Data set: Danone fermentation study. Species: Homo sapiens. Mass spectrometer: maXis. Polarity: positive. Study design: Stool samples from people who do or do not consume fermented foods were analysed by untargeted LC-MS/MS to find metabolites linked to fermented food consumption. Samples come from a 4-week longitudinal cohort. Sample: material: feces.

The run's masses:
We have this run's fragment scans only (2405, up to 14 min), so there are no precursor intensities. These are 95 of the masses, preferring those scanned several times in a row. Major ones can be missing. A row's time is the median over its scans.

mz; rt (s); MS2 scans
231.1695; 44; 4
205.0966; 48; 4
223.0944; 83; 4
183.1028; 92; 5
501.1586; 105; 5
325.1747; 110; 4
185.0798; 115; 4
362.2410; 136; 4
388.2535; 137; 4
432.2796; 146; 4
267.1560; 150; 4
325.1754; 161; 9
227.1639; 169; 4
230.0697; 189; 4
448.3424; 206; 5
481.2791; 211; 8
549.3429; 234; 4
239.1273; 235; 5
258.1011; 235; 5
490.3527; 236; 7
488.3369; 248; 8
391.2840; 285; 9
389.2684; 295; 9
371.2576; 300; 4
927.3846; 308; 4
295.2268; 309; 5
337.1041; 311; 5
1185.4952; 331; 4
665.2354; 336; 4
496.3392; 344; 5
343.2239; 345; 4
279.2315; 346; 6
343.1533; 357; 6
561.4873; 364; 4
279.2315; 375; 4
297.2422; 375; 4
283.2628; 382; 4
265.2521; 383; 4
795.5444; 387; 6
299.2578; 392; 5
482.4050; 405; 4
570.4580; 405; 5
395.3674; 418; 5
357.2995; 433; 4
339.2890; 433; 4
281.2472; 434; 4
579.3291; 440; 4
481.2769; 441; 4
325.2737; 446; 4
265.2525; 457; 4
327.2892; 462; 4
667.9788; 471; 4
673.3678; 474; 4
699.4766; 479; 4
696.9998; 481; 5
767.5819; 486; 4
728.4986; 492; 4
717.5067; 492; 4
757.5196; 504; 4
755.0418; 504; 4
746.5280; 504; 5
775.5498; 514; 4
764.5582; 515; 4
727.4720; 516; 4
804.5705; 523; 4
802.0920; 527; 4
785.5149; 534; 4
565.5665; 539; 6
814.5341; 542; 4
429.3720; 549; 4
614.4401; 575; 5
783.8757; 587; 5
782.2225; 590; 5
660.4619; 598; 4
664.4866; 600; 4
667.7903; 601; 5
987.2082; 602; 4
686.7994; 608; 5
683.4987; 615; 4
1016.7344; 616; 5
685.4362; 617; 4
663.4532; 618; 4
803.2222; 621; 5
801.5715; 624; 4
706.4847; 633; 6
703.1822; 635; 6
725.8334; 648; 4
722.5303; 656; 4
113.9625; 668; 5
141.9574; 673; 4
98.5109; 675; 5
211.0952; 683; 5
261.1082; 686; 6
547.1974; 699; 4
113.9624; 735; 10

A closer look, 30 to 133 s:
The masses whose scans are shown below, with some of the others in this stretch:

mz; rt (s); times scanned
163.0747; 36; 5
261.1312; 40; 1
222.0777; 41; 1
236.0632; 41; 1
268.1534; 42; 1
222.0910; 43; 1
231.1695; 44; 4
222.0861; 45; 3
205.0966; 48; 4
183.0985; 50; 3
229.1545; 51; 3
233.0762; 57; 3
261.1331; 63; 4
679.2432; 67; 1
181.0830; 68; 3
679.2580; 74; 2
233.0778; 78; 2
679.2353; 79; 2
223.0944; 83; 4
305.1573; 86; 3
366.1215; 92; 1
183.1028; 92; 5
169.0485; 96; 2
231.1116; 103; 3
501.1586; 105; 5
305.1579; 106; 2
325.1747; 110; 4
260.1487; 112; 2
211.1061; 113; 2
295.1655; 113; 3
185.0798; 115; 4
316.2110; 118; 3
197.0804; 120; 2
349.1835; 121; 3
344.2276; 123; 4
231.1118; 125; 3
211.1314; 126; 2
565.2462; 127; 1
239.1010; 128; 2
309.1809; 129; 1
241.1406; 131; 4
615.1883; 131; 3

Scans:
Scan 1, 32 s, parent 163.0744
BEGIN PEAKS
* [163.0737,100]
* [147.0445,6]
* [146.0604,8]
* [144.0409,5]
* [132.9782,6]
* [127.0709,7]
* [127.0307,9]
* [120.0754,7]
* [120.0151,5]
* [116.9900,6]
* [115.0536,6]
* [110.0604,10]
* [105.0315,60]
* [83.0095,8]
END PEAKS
Ion formula C10H11O2+; adduct and structure open. A better scan would help confirm this.

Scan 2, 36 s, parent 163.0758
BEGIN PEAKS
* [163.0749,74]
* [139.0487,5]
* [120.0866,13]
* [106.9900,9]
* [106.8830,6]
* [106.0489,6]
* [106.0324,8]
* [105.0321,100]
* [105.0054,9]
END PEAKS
Ion formula C10H11O2+; adduct and structure open. A better scan would help confirm this. Estimated probability 0.93.
Ranked candidates:
- Benzoylacetone, CC(=O)CC(=O)c1ccccc1 as [M+H]+ (23%)
- Allyl benzoate, C=CCOC(=O)c1ccccc1 as [M+H]+ (15%)
- 3-hydroxypropyl benzoate, O=C(OCCCO)c1ccccc1 as [M+H-H2O]+ (3%)
- not listed (59%)
Peaks:
- 163.0749 C10H11O2+ (precursor)
- 105.0321 C7H5O+

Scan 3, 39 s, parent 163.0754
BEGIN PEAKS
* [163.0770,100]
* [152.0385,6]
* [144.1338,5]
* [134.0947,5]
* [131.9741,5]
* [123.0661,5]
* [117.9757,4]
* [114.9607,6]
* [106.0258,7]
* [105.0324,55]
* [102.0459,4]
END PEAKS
Candidate ion formulas, none certain: C10H11O2+, score 0.84.

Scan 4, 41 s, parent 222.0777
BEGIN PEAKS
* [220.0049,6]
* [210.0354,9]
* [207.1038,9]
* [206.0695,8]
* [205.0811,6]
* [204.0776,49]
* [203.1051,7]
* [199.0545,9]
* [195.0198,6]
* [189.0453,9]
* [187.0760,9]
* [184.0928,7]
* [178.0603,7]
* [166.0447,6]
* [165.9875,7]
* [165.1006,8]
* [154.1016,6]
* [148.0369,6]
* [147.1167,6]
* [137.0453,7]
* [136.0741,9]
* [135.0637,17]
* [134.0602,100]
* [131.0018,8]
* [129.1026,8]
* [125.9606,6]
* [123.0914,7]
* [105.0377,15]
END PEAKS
No annotation.

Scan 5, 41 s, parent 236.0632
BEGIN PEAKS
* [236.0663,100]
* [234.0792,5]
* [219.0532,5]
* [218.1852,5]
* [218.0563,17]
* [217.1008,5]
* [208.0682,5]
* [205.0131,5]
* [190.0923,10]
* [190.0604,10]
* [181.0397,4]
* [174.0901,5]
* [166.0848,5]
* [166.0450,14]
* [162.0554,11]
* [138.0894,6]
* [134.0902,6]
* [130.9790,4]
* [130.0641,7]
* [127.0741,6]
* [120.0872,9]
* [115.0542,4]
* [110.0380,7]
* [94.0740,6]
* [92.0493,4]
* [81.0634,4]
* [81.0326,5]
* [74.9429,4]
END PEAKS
Losses from the precursor: CO to 208.0682.

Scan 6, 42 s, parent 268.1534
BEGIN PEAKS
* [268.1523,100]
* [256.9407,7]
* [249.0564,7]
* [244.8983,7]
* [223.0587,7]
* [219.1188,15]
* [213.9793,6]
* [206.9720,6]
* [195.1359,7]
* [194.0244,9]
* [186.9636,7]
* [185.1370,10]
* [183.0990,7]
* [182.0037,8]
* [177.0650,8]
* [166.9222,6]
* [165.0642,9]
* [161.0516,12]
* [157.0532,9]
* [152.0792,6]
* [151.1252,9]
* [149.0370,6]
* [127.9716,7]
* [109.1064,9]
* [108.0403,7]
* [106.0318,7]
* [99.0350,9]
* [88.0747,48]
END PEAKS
Small ions: 88.0747 C4H10NO+.

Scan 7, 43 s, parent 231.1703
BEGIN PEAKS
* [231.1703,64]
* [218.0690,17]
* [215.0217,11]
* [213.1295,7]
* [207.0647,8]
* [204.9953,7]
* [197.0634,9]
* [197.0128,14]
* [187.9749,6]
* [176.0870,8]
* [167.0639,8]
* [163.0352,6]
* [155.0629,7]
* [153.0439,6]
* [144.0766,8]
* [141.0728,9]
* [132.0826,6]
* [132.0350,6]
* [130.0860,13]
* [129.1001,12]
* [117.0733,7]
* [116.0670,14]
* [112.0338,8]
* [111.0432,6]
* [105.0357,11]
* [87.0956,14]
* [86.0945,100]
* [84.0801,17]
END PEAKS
Best ion formula, uncertain: C11H23N2O3+. Some main peaks are unassigned, so the spectrum may be mixed.

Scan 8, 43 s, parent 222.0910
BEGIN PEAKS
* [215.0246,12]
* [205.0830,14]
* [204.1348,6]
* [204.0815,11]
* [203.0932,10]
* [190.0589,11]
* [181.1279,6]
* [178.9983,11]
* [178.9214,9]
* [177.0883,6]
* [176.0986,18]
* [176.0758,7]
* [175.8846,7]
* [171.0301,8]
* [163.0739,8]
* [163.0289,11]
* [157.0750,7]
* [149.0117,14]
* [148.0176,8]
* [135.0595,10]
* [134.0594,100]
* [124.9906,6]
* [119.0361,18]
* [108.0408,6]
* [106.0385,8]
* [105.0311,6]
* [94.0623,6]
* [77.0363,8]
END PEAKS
Candidate ion formulas, none certain: C15H12NO+, score 0.49.

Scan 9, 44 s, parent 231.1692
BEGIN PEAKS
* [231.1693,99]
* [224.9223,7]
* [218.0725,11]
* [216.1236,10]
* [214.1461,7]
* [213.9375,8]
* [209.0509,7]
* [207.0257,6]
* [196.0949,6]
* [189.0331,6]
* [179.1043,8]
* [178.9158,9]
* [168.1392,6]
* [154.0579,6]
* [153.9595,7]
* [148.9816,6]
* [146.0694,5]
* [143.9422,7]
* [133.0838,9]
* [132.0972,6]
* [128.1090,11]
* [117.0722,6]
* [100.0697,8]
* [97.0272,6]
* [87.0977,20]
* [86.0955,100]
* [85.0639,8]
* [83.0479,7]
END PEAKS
Best ion formula, uncertain: C11H23N2O3+. Estimated probability 0.79. Class: Carboxylic acids and derivatives.
Peaks:
- 231.1693 C11H23N2O3+ (precursor)
- 97.0272 C5H5O2+
- 86.0955 C5H12N+
- 85.0639 C5H9O+
- 83.0479 C5H7O+

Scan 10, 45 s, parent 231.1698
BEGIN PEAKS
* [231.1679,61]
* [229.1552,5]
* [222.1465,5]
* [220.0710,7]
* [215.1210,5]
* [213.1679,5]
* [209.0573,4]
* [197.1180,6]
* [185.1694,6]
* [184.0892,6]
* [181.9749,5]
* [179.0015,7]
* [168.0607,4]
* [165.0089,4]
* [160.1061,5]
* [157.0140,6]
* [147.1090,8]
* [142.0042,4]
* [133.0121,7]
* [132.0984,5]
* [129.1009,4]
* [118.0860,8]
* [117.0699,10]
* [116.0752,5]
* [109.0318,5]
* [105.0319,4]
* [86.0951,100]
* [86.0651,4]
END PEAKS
Likely formula C11H22N2O3 ([M+H]+, ion C11H23N2O3+). Estimated probability 0.80. Class: Carboxylic acids and derivatives.
Peaks:
- 231.1679 C11H23N2O3+ (precursor)
- 129.1009 C6H13N2O+
- 118.0860 C5H12NO2+
- 117.0699 C9H9+
- 86.0951 C5H12N+

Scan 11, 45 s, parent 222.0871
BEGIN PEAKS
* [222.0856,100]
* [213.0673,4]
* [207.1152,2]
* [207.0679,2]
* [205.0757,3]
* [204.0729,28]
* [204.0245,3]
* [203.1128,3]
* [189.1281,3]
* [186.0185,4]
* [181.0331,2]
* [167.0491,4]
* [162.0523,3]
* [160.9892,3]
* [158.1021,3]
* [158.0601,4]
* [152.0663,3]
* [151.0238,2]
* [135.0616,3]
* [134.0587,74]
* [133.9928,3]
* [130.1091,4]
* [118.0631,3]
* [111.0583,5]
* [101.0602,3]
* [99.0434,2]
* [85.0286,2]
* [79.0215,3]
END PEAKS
Best ion formula, uncertain: C10H12N3O3+. The call may need more than this one scan. Estimated probability 0.83.
Peaks:
- 222.0856 C10H12N3O3+ (precursor)
- 134.0587 C8H8NO+
- 101.0602 C5H9O2+

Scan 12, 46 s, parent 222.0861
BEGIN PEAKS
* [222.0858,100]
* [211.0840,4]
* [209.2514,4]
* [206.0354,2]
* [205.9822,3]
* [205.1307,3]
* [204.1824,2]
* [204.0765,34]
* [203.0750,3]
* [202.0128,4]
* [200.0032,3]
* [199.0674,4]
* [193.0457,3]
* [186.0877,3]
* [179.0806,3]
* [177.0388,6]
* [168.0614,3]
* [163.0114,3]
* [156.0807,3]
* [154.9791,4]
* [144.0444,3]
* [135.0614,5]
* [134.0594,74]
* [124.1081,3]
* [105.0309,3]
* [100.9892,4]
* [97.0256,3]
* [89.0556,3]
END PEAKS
Best ion formula, uncertain: C10H12N3O3+. The call may need more than this one scan. Estimated probability 0.73.
Peaks:
- 222.0858 C10H12N3O3+ (precursor)
- 204.0765 C10H10N3O2+
- 179.0806 C9H11N2O2+
- 144.0444 C9H6NO+
- 134.0594 C8H8NO+

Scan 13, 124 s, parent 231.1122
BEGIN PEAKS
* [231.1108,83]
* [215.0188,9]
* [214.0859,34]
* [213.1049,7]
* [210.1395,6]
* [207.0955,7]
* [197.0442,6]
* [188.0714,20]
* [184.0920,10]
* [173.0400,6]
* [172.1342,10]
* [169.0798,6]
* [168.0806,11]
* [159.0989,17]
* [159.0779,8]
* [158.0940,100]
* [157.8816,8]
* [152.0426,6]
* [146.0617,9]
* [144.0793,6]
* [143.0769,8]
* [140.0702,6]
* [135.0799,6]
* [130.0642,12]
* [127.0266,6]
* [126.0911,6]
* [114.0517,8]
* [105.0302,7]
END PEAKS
Ion formula C13H15N2O2+; adduct and structure open.

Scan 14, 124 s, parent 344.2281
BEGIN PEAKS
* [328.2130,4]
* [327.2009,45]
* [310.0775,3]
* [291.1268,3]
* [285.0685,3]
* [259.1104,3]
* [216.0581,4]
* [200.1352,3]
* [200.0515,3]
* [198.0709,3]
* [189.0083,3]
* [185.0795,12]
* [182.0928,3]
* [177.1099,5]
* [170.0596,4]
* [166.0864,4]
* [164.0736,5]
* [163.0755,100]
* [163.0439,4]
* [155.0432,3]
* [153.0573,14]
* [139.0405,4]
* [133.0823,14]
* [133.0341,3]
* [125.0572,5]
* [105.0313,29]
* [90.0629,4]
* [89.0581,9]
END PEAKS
Tentatively heptaethylene glycol, OCCOCCOCCOCCOCCOCCOCCO (C14H30O8, [M+NH4]+). A better scan would help confirm this. Estimated probability 0.52.
Ranked candidates for C14H30O8 [M+NH4]+:
- heptaethylene glycol, OCCOCCOCCOCCOCCOCCOCCO (52%)
- not listed (48%)
Peaks:
- 327.2009 C14H31O8+
- 185.0795 C9H13O4+
- 163.0755 C10H11O2+

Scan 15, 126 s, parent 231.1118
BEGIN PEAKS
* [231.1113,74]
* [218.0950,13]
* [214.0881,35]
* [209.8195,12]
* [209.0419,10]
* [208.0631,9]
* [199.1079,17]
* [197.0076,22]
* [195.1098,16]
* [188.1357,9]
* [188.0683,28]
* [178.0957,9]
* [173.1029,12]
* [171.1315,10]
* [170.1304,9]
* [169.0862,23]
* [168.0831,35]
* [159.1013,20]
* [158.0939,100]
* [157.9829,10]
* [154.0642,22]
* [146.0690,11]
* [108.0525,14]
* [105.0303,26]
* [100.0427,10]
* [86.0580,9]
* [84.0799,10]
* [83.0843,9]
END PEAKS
Ion formula C13H15N2O2+; adduct and structure open. A better scan would help confirm this. Some main peaks are unassigned, so the spectrum may be mixed.

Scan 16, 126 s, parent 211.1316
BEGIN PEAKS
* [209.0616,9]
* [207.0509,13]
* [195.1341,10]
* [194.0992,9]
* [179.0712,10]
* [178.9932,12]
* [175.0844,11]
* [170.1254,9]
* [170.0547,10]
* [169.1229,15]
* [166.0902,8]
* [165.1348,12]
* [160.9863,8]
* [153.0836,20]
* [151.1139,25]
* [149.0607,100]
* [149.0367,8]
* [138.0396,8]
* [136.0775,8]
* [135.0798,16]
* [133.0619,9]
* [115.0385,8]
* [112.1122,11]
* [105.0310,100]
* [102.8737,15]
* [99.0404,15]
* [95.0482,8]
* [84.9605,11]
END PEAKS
Ion formula C12H19O3+; adduct and structure open. A better scan would help confirm this. Some main peaks are unassigned, so the spectrum may be mixed.

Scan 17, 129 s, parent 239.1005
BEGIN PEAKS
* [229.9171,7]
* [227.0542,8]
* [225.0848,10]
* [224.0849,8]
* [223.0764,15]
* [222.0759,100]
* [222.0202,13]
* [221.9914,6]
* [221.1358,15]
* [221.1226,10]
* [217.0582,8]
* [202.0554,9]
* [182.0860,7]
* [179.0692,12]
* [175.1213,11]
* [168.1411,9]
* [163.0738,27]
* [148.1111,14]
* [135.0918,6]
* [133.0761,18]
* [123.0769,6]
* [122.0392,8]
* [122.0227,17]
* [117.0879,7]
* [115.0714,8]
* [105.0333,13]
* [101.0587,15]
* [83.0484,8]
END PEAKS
Small ions: 83.0484 C5H7O+.

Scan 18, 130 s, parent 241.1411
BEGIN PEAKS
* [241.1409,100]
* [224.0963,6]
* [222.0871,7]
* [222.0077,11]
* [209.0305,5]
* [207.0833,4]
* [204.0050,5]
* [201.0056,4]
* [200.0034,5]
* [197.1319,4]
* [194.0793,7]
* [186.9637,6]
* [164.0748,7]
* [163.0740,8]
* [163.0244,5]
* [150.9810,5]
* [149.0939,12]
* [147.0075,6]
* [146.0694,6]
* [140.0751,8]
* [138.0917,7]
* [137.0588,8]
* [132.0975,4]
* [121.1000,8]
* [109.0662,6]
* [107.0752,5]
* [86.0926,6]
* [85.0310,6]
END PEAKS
Best ion formula, uncertain: C11H22NaO4+. A better scan would help confirm this.

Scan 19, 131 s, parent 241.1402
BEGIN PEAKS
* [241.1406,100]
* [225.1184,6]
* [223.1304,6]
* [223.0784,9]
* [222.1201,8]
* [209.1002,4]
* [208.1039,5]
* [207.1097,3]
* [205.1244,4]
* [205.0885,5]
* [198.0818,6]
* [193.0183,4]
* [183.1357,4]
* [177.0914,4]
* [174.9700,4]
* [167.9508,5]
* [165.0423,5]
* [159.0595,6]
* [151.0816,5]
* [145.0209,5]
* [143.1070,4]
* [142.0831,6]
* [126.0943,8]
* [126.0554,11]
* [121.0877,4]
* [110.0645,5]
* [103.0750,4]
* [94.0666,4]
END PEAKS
Best ion formula, uncertain: C11H22NaO4+. A better scan would help confirm this.

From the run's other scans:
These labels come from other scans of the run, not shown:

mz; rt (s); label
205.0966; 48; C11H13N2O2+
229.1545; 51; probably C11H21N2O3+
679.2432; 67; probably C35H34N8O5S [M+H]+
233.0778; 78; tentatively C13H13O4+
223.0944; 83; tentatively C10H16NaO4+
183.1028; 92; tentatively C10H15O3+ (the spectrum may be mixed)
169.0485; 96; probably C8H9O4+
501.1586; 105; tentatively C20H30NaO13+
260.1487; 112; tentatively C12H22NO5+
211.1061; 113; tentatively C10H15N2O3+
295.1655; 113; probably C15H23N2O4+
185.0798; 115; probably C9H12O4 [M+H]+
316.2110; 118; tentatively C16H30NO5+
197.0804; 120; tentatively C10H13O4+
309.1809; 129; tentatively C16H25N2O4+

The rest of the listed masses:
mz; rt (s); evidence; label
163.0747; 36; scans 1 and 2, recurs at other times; probably C10H11O2+ (perhaps background, or a peak's tail)
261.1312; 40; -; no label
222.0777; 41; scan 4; no label
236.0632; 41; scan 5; no label
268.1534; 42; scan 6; no label
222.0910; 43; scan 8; no label
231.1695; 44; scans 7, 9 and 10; probably C11H22N2O3 [M+H]+
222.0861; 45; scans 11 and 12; tentatively C10H12N3O3+
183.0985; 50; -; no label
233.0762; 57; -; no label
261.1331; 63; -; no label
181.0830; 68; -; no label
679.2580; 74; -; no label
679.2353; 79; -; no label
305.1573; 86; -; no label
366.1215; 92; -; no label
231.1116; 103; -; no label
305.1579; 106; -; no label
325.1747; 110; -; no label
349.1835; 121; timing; probably [M+Na]+ of the molecule that gives 344.2276 (tentatively heptaethylene glycol), usually a lab contaminant
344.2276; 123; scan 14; tentatively heptaethylene glycol, C14H30O8 [M+NH4]+, usually a lab contaminant
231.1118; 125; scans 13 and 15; probably C13H15N2O2+
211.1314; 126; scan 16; probably C12H19O3+ (the spectrum may be mixed)
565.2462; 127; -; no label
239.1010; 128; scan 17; no label
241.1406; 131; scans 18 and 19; tentatively C11H22NaO4+
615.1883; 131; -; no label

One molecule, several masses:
- At 123 s, 2 masses probably come from one molecule, tentatively heptaethylene glycol (C14H30O8), usually a lab contaminant: 344.2276 [M+NH4]+ and 349.1835 [M+Na]+.